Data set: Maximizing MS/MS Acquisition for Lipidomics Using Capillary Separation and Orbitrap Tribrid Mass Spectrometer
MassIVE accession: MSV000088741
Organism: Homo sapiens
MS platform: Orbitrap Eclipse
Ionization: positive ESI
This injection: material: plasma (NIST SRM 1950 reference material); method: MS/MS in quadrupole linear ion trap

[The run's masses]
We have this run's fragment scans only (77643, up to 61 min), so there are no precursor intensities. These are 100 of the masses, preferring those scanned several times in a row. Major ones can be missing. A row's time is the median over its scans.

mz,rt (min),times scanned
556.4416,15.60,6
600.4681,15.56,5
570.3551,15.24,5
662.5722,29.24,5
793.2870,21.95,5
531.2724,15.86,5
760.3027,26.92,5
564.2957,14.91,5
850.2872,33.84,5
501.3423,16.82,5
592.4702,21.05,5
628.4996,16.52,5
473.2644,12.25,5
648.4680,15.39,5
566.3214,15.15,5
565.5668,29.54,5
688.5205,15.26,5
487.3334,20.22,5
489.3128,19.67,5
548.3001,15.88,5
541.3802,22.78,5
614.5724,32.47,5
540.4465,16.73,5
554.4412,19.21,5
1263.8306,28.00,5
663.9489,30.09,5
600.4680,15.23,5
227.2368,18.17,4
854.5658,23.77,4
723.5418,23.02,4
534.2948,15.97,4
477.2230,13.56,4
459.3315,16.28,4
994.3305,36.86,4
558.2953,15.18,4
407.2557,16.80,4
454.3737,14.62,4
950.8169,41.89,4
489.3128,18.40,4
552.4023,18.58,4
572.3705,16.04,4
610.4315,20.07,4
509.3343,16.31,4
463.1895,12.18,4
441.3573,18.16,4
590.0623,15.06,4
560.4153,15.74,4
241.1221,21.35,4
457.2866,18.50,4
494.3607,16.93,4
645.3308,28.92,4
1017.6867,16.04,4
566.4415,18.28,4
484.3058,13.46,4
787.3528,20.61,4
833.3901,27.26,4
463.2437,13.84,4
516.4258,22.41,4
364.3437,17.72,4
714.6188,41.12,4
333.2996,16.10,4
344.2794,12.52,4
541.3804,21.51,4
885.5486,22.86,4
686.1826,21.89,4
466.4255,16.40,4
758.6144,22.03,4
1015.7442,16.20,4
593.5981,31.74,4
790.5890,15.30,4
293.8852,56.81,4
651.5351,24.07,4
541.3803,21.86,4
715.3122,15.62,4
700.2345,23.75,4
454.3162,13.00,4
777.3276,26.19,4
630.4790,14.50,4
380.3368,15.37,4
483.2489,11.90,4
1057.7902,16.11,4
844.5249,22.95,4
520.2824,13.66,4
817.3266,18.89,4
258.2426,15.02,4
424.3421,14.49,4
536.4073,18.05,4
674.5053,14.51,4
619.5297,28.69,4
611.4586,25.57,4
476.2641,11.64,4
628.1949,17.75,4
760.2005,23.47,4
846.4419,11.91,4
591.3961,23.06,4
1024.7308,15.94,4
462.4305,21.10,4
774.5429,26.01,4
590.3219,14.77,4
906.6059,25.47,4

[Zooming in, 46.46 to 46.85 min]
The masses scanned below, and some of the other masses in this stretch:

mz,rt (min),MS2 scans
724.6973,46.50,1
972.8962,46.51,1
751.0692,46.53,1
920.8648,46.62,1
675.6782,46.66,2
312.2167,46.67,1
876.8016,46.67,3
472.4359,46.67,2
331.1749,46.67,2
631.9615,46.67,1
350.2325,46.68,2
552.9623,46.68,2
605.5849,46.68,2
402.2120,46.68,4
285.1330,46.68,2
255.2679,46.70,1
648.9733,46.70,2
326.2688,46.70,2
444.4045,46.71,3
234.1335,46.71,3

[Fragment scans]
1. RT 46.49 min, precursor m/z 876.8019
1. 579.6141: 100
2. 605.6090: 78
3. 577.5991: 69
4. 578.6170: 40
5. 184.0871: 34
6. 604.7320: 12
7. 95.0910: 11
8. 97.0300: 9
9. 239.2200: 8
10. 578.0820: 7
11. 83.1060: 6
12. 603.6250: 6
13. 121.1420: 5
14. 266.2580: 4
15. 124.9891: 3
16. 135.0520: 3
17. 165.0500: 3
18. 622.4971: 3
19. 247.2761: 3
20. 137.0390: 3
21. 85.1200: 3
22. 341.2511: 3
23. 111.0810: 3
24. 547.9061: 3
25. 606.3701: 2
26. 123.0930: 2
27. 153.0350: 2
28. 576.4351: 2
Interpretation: Ion formula probably C55H106NO6+.

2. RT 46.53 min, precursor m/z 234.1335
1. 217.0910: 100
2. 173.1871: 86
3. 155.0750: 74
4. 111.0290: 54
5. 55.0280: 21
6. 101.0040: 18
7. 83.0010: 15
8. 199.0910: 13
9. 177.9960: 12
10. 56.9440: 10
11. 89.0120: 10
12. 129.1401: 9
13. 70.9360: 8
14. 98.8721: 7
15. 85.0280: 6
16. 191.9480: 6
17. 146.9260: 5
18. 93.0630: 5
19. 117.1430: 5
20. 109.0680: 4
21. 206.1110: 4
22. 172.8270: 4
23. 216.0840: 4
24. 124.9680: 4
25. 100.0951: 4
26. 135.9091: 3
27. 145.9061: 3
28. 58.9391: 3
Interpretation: Ion formula probably C10H20NO5+. Much of the strong signal is not assigned to this ion.

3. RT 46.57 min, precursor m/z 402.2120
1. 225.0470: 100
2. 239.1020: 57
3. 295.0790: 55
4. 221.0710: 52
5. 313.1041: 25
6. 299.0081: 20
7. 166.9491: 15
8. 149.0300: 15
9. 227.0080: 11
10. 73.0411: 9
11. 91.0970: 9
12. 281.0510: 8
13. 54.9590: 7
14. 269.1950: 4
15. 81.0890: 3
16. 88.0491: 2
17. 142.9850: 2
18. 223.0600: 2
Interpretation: Reads as siloxane background ion. This scan alone may not settle the call.

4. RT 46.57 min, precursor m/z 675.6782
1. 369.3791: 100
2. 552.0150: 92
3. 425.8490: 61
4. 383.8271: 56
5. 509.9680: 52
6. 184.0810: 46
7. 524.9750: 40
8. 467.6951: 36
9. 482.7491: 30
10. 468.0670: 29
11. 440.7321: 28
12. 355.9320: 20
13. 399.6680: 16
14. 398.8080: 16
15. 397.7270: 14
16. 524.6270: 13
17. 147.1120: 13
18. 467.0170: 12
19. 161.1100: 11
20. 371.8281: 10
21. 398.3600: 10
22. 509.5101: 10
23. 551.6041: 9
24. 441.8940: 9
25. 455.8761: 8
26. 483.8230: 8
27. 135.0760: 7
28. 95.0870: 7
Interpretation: Reads as inorganic or metal-containing ion. This scan alone may not settle the call.

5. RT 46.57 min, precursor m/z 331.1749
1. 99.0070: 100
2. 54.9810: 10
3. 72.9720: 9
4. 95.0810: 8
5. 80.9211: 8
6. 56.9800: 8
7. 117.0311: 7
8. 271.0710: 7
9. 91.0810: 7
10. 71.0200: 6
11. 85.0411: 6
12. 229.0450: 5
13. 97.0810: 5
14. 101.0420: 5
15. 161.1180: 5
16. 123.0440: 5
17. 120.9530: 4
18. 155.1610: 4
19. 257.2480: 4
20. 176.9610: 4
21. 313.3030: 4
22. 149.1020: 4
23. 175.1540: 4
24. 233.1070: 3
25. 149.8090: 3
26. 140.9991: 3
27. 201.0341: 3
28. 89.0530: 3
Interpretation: Ion formula probably C16H27O7+.
Peaks:
123.0440: C7H7O2+
99.0070: C4H3O3+

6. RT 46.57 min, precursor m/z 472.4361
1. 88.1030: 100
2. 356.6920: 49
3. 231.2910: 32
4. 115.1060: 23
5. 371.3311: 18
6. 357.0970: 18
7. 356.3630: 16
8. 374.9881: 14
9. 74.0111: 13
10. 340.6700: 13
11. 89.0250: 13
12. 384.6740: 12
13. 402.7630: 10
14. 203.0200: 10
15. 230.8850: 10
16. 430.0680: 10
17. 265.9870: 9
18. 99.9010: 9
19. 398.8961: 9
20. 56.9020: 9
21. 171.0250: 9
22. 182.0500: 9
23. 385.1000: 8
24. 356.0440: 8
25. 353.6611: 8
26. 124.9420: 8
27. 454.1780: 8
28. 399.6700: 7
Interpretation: Ion formula probably C28H58NO4+. Much of the strong signal is not assigned to this ion.

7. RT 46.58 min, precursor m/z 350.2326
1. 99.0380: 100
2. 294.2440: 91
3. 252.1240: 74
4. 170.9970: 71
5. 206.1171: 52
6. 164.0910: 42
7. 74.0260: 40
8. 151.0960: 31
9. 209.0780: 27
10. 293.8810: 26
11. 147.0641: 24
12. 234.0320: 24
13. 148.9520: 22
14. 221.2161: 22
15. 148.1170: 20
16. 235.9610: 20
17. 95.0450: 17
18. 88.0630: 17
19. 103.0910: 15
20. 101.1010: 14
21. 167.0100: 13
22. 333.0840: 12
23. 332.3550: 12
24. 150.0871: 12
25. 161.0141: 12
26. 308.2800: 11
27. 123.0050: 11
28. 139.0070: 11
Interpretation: Ion formula probably C20H32NO4+. Much of the strong signal is not assigned to this ion.

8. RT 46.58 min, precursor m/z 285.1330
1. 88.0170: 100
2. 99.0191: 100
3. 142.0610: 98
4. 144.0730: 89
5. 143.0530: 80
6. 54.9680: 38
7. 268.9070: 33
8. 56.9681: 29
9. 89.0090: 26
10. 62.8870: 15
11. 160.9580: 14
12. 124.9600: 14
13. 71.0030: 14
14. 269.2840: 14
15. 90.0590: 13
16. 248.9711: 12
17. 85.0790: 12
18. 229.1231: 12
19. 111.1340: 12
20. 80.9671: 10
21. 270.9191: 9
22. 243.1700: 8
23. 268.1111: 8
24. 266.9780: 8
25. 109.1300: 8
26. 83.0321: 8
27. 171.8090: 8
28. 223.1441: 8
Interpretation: No confident match or formula.

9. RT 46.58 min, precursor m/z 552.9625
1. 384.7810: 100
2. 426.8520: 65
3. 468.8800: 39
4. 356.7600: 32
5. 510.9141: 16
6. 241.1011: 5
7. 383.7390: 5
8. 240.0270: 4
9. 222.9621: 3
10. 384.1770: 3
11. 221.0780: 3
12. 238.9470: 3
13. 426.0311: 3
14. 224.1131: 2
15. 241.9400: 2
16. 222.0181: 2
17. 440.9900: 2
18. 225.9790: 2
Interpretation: Reads as inorganic or metal-containing ion.

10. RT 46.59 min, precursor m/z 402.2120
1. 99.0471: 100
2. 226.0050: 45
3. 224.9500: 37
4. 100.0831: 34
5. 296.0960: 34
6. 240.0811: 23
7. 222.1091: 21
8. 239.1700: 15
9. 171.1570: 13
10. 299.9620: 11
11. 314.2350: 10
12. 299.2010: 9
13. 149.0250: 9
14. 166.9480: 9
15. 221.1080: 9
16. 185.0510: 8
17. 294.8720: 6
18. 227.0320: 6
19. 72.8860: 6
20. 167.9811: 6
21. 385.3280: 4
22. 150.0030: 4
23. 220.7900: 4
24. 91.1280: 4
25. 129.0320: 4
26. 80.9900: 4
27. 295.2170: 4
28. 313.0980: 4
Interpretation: Ion formula probably C19H32NO8+. Much of the strong signal is not assigned to this ion.

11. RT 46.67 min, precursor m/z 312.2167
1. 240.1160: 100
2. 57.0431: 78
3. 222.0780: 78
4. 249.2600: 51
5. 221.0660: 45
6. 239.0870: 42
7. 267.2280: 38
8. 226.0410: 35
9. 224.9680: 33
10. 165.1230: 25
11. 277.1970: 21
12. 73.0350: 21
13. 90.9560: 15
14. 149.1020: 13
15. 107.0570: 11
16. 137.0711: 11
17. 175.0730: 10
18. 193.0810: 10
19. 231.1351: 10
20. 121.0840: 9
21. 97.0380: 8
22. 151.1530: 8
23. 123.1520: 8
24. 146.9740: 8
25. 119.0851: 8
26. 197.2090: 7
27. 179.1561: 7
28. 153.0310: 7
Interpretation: Ion formula probably C17H30NO4+. Much of the strong signal is not assigned to this ion.

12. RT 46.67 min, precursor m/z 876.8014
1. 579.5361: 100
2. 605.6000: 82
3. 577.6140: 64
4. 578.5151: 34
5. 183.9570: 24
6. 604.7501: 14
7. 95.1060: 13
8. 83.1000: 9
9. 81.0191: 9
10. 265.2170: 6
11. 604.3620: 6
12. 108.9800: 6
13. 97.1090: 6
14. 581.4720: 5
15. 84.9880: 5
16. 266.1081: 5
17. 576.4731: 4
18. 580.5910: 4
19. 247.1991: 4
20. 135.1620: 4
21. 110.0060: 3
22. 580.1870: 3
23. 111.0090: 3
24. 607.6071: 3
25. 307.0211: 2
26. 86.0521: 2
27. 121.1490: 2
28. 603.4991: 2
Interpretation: Ion formula probably C55H106NO6+.

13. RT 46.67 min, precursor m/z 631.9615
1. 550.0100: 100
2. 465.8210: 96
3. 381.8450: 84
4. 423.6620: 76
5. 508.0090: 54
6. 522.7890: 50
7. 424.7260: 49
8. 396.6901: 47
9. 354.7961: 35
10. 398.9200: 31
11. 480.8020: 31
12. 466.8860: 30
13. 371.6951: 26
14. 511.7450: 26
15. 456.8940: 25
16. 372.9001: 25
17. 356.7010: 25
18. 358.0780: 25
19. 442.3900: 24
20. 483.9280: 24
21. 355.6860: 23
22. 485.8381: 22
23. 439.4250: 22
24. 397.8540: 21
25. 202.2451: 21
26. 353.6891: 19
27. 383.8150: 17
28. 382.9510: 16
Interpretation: Reads as inorganic or metal-containing ion.

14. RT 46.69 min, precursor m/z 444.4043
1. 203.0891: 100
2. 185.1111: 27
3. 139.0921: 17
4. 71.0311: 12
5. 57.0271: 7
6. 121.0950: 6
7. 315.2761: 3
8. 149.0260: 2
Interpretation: Composition C26H54NO4+; not identified further. This scan alone may not settle the call. Much of the strong signal is not assigned to this ion.

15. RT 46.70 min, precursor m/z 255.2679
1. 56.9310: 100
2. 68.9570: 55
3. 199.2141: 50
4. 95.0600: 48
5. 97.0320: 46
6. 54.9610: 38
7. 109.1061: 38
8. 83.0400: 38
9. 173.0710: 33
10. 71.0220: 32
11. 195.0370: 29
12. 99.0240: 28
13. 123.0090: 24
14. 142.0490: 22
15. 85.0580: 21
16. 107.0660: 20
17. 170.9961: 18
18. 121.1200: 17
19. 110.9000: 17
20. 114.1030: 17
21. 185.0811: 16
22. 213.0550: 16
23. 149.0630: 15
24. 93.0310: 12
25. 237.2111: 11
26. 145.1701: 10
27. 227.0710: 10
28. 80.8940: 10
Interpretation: Unknown.

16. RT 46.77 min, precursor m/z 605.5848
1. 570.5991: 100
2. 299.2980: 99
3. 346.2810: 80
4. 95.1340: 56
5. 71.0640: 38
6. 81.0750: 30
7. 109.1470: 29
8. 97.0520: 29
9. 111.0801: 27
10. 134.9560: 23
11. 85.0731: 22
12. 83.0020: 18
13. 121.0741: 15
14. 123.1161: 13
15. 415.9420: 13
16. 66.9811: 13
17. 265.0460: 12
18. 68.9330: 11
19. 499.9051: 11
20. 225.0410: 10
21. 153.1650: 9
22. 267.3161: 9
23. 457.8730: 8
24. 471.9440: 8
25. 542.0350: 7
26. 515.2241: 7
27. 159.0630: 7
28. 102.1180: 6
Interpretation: Unknown.

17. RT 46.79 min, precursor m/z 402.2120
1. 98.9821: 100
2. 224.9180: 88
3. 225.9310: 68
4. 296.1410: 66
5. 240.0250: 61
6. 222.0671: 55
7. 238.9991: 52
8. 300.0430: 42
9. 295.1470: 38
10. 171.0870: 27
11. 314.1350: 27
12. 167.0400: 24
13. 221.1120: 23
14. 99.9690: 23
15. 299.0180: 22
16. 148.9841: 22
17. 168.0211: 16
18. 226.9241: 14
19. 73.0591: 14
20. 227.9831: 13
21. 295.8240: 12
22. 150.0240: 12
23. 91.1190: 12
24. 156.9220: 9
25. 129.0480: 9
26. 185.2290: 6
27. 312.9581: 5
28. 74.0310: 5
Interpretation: Reads as siloxane background ion. This scan alone may not settle the call.

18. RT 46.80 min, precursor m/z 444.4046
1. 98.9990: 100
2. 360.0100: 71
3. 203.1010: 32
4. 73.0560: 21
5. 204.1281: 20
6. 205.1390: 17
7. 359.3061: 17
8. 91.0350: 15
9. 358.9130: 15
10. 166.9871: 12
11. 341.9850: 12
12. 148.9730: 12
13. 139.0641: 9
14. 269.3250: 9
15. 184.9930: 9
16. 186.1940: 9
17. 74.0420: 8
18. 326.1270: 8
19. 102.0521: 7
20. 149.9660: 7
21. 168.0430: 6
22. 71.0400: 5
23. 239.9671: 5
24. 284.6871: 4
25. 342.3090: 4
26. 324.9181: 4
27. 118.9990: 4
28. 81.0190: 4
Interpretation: Ion formula probably C26H54NO4+. This scan alone may not settle the call. Much of the strong signal is not assigned to this ion.

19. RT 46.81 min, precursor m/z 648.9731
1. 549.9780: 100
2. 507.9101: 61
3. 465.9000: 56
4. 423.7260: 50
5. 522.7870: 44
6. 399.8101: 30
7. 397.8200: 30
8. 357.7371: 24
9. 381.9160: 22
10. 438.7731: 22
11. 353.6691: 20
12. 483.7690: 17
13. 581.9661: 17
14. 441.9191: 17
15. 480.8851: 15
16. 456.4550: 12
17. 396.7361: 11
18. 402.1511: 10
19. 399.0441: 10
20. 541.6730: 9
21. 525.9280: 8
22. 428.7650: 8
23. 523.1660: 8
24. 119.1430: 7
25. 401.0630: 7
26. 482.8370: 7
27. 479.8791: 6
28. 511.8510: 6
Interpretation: Reads as inorganic or metal-containing ion.

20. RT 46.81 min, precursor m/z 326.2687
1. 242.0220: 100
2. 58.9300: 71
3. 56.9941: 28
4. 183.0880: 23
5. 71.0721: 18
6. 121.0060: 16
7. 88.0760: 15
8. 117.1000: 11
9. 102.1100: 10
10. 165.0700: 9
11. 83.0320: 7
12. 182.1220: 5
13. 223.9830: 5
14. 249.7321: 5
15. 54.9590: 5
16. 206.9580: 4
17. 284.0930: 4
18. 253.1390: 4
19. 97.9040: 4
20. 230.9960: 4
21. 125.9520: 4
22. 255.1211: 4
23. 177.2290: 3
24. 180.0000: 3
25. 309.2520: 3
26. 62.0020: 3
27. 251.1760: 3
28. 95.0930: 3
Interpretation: Not annotated.

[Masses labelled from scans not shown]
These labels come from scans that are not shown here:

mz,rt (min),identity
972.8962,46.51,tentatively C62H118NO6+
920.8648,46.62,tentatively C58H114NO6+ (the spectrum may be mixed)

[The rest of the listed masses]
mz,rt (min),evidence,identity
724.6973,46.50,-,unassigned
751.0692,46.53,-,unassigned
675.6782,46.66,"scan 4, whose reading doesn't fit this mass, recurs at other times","unassigned (perhaps background, or a peak's tail)"
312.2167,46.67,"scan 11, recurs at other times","tentatively C17H30NO4+ (the spectrum may be mixed) (perhaps background, or a peak's tail)"
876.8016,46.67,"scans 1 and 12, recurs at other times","tentatively C55H106NO6+ (perhaps background, or a peak's tail)"
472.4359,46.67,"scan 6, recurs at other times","tentatively C28H58NO4+ (the spectrum may be mixed) (perhaps background, or a peak's tail)"
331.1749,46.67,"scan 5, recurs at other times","tentatively C16H27O7+ (perhaps background, or a peak's tail)"
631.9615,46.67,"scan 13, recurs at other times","probably an inorganic or metal-containing ion (perhaps background, or a peak's tail)"
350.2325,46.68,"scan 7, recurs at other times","tentatively C20H32NO4+ (the spectrum may be mixed) (perhaps background, or a peak's tail)"
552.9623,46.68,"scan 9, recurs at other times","probably an inorganic or metal-containing ion (perhaps background, or a peak's tail)"
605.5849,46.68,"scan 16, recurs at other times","unassigned (perhaps background, or a peak's tail)"
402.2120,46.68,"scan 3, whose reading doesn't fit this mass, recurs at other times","unassigned (perhaps background, or a peak's tail)"
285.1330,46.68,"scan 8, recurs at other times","unassigned (perhaps background, or a peak's tail)"
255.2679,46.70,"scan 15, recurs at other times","unassigned (perhaps background, or a peak's tail)"
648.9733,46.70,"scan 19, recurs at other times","probably an inorganic or metal-containing ion (perhaps background, or a peak's tail)"
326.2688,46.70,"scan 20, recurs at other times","unassigned (perhaps background, or a peak's tail)"
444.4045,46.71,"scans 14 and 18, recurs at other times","probably C26H54NO4+ (the spectrum may be mixed) (perhaps background, or a peak's tail)"
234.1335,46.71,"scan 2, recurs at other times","tentatively C10H20NO5+ (the spectrum may be mixed) (perhaps background, or a peak's tail)"